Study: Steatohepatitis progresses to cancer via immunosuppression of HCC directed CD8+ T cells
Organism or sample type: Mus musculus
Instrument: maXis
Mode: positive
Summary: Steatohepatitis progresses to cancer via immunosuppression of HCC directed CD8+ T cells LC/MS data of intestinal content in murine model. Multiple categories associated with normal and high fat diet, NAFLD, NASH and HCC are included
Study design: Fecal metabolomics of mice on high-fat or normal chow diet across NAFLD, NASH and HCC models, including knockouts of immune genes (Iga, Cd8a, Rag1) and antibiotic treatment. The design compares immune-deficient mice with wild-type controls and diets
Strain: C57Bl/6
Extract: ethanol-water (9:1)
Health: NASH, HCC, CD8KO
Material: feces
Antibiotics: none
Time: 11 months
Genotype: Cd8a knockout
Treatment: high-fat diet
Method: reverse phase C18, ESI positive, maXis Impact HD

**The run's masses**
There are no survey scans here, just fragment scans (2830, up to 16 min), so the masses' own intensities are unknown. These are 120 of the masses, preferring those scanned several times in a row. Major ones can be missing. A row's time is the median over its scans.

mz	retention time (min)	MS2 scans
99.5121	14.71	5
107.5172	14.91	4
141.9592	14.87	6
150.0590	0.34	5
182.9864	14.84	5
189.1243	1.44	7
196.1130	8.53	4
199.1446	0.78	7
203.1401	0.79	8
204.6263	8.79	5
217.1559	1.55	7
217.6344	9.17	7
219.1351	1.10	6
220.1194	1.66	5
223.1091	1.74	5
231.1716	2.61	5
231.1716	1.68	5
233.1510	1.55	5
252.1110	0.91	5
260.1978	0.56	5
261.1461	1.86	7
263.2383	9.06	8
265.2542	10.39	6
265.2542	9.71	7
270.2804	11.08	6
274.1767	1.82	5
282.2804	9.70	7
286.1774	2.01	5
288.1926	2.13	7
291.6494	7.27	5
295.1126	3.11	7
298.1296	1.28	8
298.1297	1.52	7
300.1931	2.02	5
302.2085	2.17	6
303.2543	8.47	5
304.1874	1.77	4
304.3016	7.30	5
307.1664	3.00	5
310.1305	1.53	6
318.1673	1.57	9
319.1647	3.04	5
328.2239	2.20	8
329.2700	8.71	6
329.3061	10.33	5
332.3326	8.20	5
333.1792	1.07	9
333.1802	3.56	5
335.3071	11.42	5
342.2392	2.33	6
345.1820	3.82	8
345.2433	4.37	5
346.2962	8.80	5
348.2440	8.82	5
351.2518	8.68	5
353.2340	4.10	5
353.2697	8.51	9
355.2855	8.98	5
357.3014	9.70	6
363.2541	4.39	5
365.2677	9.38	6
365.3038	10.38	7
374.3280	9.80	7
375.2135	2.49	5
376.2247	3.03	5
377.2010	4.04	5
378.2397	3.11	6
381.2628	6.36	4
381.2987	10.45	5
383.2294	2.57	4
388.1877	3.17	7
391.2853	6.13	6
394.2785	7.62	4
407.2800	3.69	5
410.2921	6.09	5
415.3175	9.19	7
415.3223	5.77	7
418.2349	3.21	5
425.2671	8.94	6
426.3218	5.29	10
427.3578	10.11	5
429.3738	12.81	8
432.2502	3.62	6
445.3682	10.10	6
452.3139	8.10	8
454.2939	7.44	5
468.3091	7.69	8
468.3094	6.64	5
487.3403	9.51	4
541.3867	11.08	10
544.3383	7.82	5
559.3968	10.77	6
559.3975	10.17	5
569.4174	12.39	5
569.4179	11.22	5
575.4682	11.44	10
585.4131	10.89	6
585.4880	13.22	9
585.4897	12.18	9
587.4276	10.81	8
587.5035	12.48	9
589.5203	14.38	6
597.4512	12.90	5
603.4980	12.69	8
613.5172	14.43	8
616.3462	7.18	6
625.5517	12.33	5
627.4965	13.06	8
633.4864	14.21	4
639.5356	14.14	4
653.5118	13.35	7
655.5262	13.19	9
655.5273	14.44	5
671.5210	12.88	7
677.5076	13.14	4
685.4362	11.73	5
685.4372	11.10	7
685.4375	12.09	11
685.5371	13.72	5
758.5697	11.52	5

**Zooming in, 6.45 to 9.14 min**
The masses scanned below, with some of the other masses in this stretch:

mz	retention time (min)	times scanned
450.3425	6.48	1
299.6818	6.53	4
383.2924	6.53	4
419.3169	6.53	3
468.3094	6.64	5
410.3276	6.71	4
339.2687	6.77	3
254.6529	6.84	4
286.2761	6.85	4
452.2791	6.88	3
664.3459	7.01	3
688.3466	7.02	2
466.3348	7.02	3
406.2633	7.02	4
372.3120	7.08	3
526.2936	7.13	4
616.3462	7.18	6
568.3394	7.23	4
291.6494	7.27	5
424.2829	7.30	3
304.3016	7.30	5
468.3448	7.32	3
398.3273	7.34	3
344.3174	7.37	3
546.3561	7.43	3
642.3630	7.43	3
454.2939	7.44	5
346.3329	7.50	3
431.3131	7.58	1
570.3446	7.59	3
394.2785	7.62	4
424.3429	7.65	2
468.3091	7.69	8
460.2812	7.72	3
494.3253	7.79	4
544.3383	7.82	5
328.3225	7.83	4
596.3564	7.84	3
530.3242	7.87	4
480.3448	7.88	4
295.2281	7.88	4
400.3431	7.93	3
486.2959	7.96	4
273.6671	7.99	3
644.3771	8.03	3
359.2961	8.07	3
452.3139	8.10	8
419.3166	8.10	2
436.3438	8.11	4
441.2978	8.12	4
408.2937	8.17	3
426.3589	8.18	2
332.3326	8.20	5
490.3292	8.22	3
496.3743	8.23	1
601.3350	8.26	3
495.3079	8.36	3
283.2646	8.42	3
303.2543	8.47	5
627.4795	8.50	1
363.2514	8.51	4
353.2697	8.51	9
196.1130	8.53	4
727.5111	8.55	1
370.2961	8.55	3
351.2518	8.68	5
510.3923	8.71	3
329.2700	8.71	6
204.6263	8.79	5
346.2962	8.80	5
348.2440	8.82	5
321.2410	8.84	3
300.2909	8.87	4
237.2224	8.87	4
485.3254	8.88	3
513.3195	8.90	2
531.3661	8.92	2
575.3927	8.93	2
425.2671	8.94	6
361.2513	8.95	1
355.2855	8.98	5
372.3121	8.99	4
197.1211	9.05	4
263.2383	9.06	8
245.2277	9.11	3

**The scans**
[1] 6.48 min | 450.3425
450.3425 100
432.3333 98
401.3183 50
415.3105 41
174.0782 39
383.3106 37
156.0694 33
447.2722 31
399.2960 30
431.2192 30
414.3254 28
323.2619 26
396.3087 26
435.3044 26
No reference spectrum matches. No formula scored well. Precursor loses H2O to 432.3333.

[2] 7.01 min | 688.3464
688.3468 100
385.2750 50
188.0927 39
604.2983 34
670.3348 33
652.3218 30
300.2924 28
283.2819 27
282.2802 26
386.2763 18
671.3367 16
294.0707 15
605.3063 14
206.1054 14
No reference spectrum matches. No formula scored well. Precursor loses H2O to 670.3348.

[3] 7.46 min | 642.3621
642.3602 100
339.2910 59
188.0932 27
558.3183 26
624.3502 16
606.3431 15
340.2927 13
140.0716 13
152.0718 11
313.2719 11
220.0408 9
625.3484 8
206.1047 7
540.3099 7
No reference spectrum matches. No formula scored well. Precursor loses H2O to 624.3502, 2 H2O to 606.3431. Low-mass fragments fit 152.0718 C8H10NO2+.

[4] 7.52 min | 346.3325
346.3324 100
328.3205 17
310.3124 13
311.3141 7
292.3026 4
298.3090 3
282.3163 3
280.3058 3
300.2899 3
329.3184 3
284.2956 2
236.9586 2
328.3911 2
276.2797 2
Ion C20H44NO3+, likely [M+H]+ of C20H43NO3; structure open. Estimated probability 0.91.
Fragment ions:
346.3324 C20H44NO3+ (precursor)
328.3205 C20H42NO2+ loss of H2O
310.3124 C20H40NO+ loss of 2 H2O
300.2899 C18H38NO2+ loss of C2H6O
292.3026 C20H38N+ loss of 3 H2O
284.2956 C18H38NO+ loss of C2H6O2
282.3163 C19H40N+ loss of CH2O2 + H2O

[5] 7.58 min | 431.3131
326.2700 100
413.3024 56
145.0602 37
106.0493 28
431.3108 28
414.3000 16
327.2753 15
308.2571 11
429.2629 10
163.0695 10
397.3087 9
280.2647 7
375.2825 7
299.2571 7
Ion C22H43N2O6+, likely [M+H]+ of C22H42N2O6; structure open. Estimated probability 0.94. Likely class: Carboxylic acids and derivatives.
Structure candidates for C22H42N2O6 [M+H]+, most likely first:
N-3-hydroxy-13-methyl-hexadecanoyl glycyl-serine, CC(C)CCCCCCCCCCCC(O)CC(=O)NCC(=O)NC(CO)C(=O)O (46%)
CCCCCCCCCCCCCCC(O)CC(=O)NCC(=O)NC(CO)C(=O)O (in silico) (4%)
none of these (50%)
Fragment ions:
431.3108 C22H43N2O6+ (precursor)
413.3024 C22H41N2O5+ loss of H2O
326.2700 C19H36NO3+ loss of C3H7NO3
308.2571 C19H34NO2+ loss of C3H9NO4
299.2571 C18H35O3+ loss of C4H8N2O3
280.2647 C18H34NO+ loss of C4H9NO5
145.0602 C5H9N2O3+
106.0493 C3H8NO3+

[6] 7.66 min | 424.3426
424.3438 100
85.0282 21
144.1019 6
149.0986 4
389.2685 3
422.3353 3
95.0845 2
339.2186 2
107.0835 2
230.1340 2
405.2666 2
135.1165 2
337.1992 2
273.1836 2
The ion is C25H46NO4+. Estimated probability 0.97. Likely class: Fatty Acyls.
Fragment ions:
424.3438 C25H46NO4+ (precursor)
144.1019 C7H14NO2+
135.1165 C10H15+
85.0282 C4H5O2+

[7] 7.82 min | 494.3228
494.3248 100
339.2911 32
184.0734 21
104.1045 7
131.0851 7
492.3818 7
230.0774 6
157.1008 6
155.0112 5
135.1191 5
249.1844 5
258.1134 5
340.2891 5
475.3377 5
A weak lead: LPC 16:1, C24H48NO7P, [M+H]+. Estimated probability 0.58.
Fragment ions:
494.3248 C24H49NO7P+ (precursor)
339.2911 C21H39O3+ loss of C3H10NO4P
249.1844 C16H25O2+
184.0734 C5H15NO4P+
157.1008 C12H13+
155.0112 C3H8O5P+
131.0851 C10H11+

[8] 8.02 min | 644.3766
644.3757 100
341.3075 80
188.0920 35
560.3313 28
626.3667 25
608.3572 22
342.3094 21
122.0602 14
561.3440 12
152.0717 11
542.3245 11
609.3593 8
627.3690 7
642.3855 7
Ion C29H59NO12P+, likely [M+H]+ of C29H58NO12P; structure open. Estimated probability 0.91. Likely class: Glycerophospholipids.
Structure candidates for C29H58NO12P [M+H]+, most likely first:
CCCCCCCCCCCCCCCCCC(=O)OCC(O)COP(=O)(O)OCCNCC1(O)OCC(O)C(O)C1O (32%)
CCCCCCCCCCCCCCCCCC(=O)OC(CO)COP(=O)(O)OCCNCC1(O)OCC(O)C(O)C1O (17%)
none of these (51%)
Fragment ions:
644.3757 C29H59NO12P+ (precursor)
626.3667 C29H57NO11P+ loss of H2O
608.3572 C29H55NO10P+ loss of 2 H2O
561.3440 C25H54O11P+ loss of C4H5NO
542.3245 C28H49NO7P+
341.3075 C21H41O3+
188.0920 C8H14NO4+
152.0717 C8H10NO2+
122.0602 C7H8NO+

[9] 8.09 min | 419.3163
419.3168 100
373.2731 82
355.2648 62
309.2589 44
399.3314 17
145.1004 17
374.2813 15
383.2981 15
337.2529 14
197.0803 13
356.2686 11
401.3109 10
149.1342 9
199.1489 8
Ion C26H43O4+, likely [M+H]+ of C26H42O4; structure open. Estimated probability 0.94. Likely class: Steroids and steroid derivatives.
Structure candidates for C26H42O4 [M+H]+, most likely first:
CCOC(=O)CCC(C)C1CCC2C3CCC4CC(O)CCC4(C)C3CC(=O)C12C (in silico) (10%)
none of these (90%)
Fragment ions:
419.3168 C26H43O4+ (precursor)
383.2981 C26H39O2+ loss of 2 H2O
374.2813 C24H38O3+•
373.2731 C24H37O3+ loss of C2H6O
355.2648 C24H35O2+
337.2529 C24H33O+
309.2589 C23H33+
199.1489 C15H19+
197.0803 C10H13O4+
149.1342 C11H17+
145.1004 C11H13+

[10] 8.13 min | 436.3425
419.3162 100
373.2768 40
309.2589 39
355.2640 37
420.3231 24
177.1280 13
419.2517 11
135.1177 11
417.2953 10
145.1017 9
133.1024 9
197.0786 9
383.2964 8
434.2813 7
Appears at about the same time as scan 9, and the two masses fit one molecule, C26H42O4, as [M+H]+ there and [M+NH4]+ here. The ion is then C26H46NO4+.
Structure candidates for C26H42O4 [M+NH4]+, most likely first:
CCOC(=O)CCC(C)C1CCC2C3CCC4CC(O)CCC4(C)C3CC(=O)C12C (in silico) (10%)
none of these (90%)
Fragment ions:
420.3231 C26H44O4+•
419.3162 C26H43O4+ loss of NH3
383.2964 C26H39O2+ loss of 2 H2O + NH3
373.2768 C24H37O3+
355.2640 C24H35O2+
309.2589 C23H33+
177.1280 C12H17O+
145.1017 C11H13+
135.1177 C10H15+
133.1024 C10H13+

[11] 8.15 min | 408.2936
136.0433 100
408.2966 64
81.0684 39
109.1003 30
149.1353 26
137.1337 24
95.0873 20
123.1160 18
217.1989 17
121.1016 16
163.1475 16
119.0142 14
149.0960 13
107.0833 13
Ion C24H42NO2S+, likely [M+H]+ of C24H41NO2S; structure open. Estimated probability 0.92. Likely class: Prenol lipids.
Structure candidates for C24H41NO2S [M+H]+, most likely first:
COC(=O)C(N)CSCC=C(C)CCC=C(C)CCC=C(C)CCC=C(C)C (33%)
COC(=O)C(CS)NCC=C(C)CCC=C(C)CCC=C(C)CCC=C(C)C (5%)
COC(=O)C(N)CSC(C=C(C)CCC=C(C)C)CC=C(C)CCC=C(C)C (3%)
none of these (59%)
Fragment ions:
408.2966 C24H42NO2S+ (precursor)
217.1989 C13H29S+ loss of C11H13NO2
163.1475 C12H19+
149.0960 C10H13O+
137.1337 C10H17+
136.0433 C4H10NO2S+
123.1160 C9H15+
121.1016 C9H13+
109.1003 C8H13+

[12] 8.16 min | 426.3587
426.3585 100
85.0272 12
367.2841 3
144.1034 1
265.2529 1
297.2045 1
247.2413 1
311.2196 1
[M+H]+ of CAR 18:1, C25H47NO4; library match, given at the level the spectrum supports. Class: acylcarnitine.
Fragment ions:
426.3585 C25H48NO4+ (precursor)
367.2841 C22H39O4+ loss of C3H9N
265.2529 C18H33O+ loss of C7H15NO3
247.2413 C18H31+ loss of C7H17NO4
144.1034 C7H14NO2+

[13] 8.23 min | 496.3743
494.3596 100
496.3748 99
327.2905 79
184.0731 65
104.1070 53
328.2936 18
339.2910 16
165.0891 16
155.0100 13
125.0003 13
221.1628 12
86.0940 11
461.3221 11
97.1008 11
Ion formula probably C25H55NO6P+. A better scan would help confirm this. Estimated probability 0.89.
Fragment ions:
496.3748 C25H55NO6P+ (precursor)
327.2905 C20H39O3+
184.0731 C5H15NO4P+
155.0100 C3H8O5P+
125.0003 C2H6O4P+
104.1070 C5H14NO+
97.1008 C7H13+

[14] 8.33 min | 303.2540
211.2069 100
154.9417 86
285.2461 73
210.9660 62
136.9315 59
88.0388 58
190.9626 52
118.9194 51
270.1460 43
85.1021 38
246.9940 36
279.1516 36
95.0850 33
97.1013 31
Probably MG 14:0, C17H34O4, as [M+H]+. Much of the strong signal is not assigned to this ion.

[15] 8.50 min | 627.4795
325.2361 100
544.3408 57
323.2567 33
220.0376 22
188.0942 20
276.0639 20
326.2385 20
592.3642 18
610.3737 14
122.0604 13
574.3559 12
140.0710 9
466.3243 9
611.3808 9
Elutes with scan 14, and together they fit one molecule, C17H34O4, as [M+H]+ there and [2M+Na]+ here. The ion is then C34H68NaO8+.

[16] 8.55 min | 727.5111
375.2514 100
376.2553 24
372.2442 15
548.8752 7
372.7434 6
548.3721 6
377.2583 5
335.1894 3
The ion is C42H72NaO8+. Estimated probability 0.96.

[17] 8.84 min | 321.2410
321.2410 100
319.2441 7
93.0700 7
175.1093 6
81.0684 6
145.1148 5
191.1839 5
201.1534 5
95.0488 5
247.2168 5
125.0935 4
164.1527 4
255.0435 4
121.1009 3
Ion formula probably C20H33O3+. A better scan would help confirm this.

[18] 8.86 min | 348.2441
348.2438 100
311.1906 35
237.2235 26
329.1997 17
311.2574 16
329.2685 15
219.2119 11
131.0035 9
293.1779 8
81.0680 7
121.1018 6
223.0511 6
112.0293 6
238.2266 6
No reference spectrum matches. No formula scored well. Low-mass fragments fit 121.1018 C9H13+.

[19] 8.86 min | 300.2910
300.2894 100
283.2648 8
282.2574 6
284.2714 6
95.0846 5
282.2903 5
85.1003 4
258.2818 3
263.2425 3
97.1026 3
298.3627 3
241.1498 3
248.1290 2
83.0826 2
The ion is C18H38NO2+.

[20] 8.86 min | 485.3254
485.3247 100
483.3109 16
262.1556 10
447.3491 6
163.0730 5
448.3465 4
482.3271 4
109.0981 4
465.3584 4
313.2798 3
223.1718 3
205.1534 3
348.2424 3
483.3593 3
Ion formula probably C30H45O5+. A better scan would help confirm this.

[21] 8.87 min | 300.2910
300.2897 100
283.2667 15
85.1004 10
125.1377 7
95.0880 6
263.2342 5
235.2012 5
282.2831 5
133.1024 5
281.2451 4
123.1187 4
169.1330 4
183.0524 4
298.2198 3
The ion is C18H38NO2+.

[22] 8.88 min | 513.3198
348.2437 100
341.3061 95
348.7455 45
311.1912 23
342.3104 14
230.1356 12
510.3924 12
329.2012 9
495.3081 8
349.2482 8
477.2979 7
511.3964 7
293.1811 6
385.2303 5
Probably LPG 18:0, C24H49O9P, as [M+H]+. Estimated probability 0.73.
Fragment ions:
495.3081 C24H48O8P+ loss of H2O
477.2979 C24H46O7P+ loss of 2 H2O
341.3061 C21H41O3+ loss of C3H9O6P

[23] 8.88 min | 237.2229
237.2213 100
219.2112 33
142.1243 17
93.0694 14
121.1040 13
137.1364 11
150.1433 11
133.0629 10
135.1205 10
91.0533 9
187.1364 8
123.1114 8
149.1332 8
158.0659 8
Ion C16H29O+, likely [M+H]+ of C16H28O; structure open.

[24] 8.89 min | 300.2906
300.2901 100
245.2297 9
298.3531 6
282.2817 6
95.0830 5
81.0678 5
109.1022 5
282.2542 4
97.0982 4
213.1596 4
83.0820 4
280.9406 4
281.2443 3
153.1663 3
The ion is C18H38NO2+.

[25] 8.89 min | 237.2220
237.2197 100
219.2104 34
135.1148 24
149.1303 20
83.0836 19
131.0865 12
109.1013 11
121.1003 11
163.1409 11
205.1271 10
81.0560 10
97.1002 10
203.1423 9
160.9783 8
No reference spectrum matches. No formula scored well. Precursor loses H2O to 219.2104. Low-mass fragments fit 109.1013 C8H13+.

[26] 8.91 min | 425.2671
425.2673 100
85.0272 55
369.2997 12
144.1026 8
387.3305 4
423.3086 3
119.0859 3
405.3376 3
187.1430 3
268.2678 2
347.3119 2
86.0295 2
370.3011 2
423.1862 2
Ion formula probably C20H42O7P+. A better scan would help confirm this.

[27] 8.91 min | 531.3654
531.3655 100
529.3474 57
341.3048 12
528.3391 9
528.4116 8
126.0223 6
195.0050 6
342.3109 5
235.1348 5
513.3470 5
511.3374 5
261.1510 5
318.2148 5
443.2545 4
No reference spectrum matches. Ranked ion formulas (unconfirmed): C27H51N2O8+, score 0.09.

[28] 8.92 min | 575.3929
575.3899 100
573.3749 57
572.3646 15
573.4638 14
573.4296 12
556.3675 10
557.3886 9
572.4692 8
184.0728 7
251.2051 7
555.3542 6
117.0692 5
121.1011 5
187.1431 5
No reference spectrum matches. No formula scored well. Low-mass fragments fit 121.1011 C9H13+.

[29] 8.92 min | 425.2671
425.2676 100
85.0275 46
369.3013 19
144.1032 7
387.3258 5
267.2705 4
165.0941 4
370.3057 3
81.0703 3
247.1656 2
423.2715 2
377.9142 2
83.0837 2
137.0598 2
A weak lead: LPA 17:0, C20H41O7P, [M+H]+. A better scan would help confirm this. Estimated probability 0.54.
Fragment ions:
425.2676 C20H42O7P+ (precursor)
267.2705 C18H35O+ loss of C2H7O6P
137.0598 C8H9O2+
85.0275 C4H5O2+
81.0703 C6H9+

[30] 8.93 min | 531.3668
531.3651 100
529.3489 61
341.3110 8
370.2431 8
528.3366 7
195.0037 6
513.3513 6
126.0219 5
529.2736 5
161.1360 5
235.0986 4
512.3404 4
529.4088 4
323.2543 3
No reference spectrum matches. Ranked ion formulas (unconfirmed): C27H51N2O8+, score 0.12.

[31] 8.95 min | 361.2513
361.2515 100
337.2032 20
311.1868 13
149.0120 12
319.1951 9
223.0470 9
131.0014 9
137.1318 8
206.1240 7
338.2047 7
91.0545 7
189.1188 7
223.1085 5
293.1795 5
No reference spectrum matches. No formula scored well. Low-mass fragments fit 91.0545 C7H7+.

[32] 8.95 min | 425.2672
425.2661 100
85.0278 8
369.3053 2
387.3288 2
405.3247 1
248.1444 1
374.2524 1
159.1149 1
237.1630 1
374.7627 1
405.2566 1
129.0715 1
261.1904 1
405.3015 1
Ion formula probably C20H42O7P+. A better scan would help confirm this.

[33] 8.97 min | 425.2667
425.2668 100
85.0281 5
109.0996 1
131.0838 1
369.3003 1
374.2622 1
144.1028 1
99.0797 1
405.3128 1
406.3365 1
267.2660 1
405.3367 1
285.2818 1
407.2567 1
Ion formula probably C20H42O7P+. A better scan would help confirm this.

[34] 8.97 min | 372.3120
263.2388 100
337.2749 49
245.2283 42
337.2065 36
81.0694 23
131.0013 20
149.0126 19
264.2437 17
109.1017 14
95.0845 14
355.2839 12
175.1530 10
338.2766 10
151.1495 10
Ion C21H42NO4+, likely [M+NH4]+ of C21H38O4; structure open. Estimated probability 0.97.
Fragment ions:
355.2839 C21H39O4+ loss of NH3
337.2749 C21H37O3+ loss of H2O + NH3
263.2388 C18H31O+
245.2283 C18H29+
151.1495 C11H19+
109.1017 C8H13+
81.0694 C6H9+

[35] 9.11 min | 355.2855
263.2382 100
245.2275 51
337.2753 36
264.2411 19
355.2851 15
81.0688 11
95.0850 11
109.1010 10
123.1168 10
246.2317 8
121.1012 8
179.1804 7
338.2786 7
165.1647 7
Appears at about the same time as scan 34, and the two masses fit one molecule, C21H38O4, as [M+NH4]+ there and [M+H]+ here. [M+H]+ of MG 18:2, C21H38O4; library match, given at the level the spectrum supports. Belongs to monoacylglycerol.
Fragment ions:
355.2851 C21H39O4+ (precursor)
337.2753 C21H37O3+ loss of H2O
263.2382 C18H31O+ loss of C3H8O3
245.2275 C18H29+
179.1804 C13H23+ loss of C8H16O4
165.1647 C12H21+ loss of C9H18O4
123.1168 C9H15+
121.1012 C9H13+
109.1010 C8H13+
95.0850 C7H11+

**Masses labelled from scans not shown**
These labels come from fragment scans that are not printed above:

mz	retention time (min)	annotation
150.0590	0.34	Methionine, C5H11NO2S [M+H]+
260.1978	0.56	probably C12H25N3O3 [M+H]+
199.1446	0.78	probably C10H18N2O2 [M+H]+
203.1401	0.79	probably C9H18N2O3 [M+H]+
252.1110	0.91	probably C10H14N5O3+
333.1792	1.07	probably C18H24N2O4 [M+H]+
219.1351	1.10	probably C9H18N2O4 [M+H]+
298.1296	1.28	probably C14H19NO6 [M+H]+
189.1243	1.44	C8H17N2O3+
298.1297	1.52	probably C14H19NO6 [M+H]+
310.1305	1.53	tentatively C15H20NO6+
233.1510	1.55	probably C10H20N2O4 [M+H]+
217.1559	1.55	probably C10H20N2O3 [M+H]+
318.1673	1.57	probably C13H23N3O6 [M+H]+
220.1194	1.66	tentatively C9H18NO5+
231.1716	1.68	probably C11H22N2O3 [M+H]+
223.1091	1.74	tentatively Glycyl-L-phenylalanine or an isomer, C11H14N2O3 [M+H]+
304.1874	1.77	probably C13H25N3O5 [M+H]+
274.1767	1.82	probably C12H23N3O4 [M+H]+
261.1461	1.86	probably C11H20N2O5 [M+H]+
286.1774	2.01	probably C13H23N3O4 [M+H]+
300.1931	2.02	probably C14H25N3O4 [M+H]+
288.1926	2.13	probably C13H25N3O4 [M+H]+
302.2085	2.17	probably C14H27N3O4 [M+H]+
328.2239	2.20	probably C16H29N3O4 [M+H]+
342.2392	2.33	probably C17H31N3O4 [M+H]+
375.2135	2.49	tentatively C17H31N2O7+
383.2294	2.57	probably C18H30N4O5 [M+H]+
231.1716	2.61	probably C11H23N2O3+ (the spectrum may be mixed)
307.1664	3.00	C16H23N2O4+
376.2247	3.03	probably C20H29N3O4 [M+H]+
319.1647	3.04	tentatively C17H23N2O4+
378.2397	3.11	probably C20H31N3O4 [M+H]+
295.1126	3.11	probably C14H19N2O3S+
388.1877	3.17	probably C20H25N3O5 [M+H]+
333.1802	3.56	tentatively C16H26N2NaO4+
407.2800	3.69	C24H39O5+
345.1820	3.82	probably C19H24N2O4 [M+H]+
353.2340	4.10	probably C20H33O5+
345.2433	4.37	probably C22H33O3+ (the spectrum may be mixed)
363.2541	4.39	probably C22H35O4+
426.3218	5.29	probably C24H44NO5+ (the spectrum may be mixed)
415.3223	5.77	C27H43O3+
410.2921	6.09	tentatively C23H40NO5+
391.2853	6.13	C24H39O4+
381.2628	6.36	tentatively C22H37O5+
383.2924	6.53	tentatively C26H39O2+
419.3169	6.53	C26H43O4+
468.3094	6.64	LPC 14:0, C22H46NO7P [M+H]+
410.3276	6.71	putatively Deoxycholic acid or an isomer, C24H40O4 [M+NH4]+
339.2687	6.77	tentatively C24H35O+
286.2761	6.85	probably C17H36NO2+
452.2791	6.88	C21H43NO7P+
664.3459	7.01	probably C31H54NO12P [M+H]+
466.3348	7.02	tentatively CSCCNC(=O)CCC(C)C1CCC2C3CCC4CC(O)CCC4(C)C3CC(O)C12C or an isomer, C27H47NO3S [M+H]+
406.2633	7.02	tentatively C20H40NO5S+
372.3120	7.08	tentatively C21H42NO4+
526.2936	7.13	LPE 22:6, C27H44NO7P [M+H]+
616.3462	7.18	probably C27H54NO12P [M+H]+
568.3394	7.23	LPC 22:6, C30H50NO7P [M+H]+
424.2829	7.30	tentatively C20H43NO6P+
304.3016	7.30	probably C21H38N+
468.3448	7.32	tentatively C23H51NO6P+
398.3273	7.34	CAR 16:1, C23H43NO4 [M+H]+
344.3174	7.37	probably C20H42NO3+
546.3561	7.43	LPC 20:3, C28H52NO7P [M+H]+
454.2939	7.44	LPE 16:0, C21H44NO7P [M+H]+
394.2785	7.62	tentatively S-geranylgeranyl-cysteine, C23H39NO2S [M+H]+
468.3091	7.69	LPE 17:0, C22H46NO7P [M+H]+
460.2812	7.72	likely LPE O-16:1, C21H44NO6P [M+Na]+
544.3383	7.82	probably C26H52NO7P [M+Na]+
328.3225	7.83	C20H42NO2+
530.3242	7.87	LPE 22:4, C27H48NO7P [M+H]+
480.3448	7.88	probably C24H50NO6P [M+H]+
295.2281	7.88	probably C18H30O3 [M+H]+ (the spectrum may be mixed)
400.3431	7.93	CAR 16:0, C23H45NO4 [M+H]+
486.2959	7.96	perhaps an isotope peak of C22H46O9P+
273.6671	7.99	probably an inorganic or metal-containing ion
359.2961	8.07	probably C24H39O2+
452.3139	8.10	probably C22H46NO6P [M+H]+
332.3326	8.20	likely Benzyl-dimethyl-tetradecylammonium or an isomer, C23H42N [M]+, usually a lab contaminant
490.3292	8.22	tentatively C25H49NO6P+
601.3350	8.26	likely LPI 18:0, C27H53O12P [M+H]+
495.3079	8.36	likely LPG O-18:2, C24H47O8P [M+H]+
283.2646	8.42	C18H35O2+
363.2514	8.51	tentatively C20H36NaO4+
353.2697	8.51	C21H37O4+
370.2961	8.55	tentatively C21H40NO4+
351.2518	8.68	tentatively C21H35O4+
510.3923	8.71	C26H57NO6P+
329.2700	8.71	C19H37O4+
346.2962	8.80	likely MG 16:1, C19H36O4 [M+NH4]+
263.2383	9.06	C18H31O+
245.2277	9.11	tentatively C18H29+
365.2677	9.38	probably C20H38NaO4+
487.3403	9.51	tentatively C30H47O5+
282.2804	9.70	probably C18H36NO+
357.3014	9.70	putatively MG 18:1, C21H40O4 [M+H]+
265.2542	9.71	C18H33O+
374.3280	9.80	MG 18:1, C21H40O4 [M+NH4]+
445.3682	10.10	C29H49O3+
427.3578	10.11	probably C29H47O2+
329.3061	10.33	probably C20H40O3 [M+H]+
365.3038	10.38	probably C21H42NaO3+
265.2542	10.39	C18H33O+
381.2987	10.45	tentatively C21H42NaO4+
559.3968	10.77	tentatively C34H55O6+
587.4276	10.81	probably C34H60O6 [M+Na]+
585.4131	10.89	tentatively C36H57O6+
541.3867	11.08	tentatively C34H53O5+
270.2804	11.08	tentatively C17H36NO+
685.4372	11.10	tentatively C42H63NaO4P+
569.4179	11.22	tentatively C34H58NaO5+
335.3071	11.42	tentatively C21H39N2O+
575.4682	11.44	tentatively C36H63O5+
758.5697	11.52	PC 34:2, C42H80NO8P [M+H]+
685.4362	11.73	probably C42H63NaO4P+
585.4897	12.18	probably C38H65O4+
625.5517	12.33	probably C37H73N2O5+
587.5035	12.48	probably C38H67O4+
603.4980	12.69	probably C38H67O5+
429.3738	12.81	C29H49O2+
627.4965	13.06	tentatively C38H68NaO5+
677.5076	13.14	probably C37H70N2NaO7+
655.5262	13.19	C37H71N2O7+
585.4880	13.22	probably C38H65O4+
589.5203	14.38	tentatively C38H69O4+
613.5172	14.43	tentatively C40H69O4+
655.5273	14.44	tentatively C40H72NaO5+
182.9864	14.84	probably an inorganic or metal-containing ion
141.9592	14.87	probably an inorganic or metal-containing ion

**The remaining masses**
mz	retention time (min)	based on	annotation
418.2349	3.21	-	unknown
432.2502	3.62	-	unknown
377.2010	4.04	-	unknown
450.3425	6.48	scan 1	unknown
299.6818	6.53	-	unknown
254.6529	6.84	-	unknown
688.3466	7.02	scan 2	unknown
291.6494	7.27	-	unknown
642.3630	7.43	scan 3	unknown
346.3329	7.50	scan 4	probably C20H43NO3 [M+H]+
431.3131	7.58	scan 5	probably C22H42N2O6 [M+H]+
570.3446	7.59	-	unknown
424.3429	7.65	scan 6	C25H46NO4+
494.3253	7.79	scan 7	tentatively LPC 16:1, C24H48NO7P [M+H]+
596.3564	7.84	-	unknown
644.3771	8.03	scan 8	probably C29H58NO12P [M+H]+
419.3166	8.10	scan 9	probably C26H42O4 [M+H]+
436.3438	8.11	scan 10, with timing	probably [M+NH4]+ of the molecule that gives 419.3166 (C26H42O4)
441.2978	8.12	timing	probably [M+Na]+ of the molecule that gives 419.3166 (C26H42O4)
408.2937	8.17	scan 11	probably C24H41NO2S [M+H]+
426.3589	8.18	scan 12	putatively CAR 18:1, C25H47NO4 [M+H]+
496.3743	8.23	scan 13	tentatively C25H55NO6P+
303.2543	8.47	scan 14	likely MG 14:0, C17H34O4 [M+H]+ (the spectrum may be mixed)
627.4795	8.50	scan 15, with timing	probably [2M+Na]+ of the molecule that gives 303.2543 (likely MG 14:0)
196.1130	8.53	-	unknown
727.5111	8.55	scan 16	C42H72NaO8+
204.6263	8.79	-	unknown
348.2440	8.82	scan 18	unknown
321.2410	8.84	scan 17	tentatively C20H33O3+
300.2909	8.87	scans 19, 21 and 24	probably C18H38NO2+
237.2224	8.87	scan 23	probably C16H28O [M+H]+
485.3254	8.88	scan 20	tentatively C30H45O5+
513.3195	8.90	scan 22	likely LPG 18:0, C24H49O9P [M+H]+
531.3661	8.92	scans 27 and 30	unknown
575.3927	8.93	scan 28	unknown
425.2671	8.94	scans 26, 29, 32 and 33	tentatively LPA 17:0, C20H41O7P [M+H]+
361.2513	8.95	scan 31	unknown
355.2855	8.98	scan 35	putatively MG 18:2, C21H38O4 [M+H]+
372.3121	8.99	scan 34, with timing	probably [M+NH4]+ of the molecule that gives 355.2855 (putatively MG 18:2)
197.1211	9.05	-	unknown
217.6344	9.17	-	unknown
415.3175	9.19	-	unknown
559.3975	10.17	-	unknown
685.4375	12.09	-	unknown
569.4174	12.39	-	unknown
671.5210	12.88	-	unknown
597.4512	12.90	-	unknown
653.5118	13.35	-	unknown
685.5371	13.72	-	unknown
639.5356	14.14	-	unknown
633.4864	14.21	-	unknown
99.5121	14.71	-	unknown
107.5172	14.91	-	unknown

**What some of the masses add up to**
- At 8.10 min, 3 masses probably come from one molecule, C26H42O4: 419.3166 [M+H]+, 441.2978 [M+Na]+ and 436.3438 [M+NH4]+.
- At 8.47 min, 2 masses probably come from one molecule, likely MG 14:0 (C17H34O4): 303.2543 [M+H]+ and 627.4795 [2M+Na]+.
- At 8.98 min, 2 masses probably come from one molecule, putatively MG 18:2 (C21H38O4): 355.2855 [M+H]+ and 372.3121 [M+NH4]+.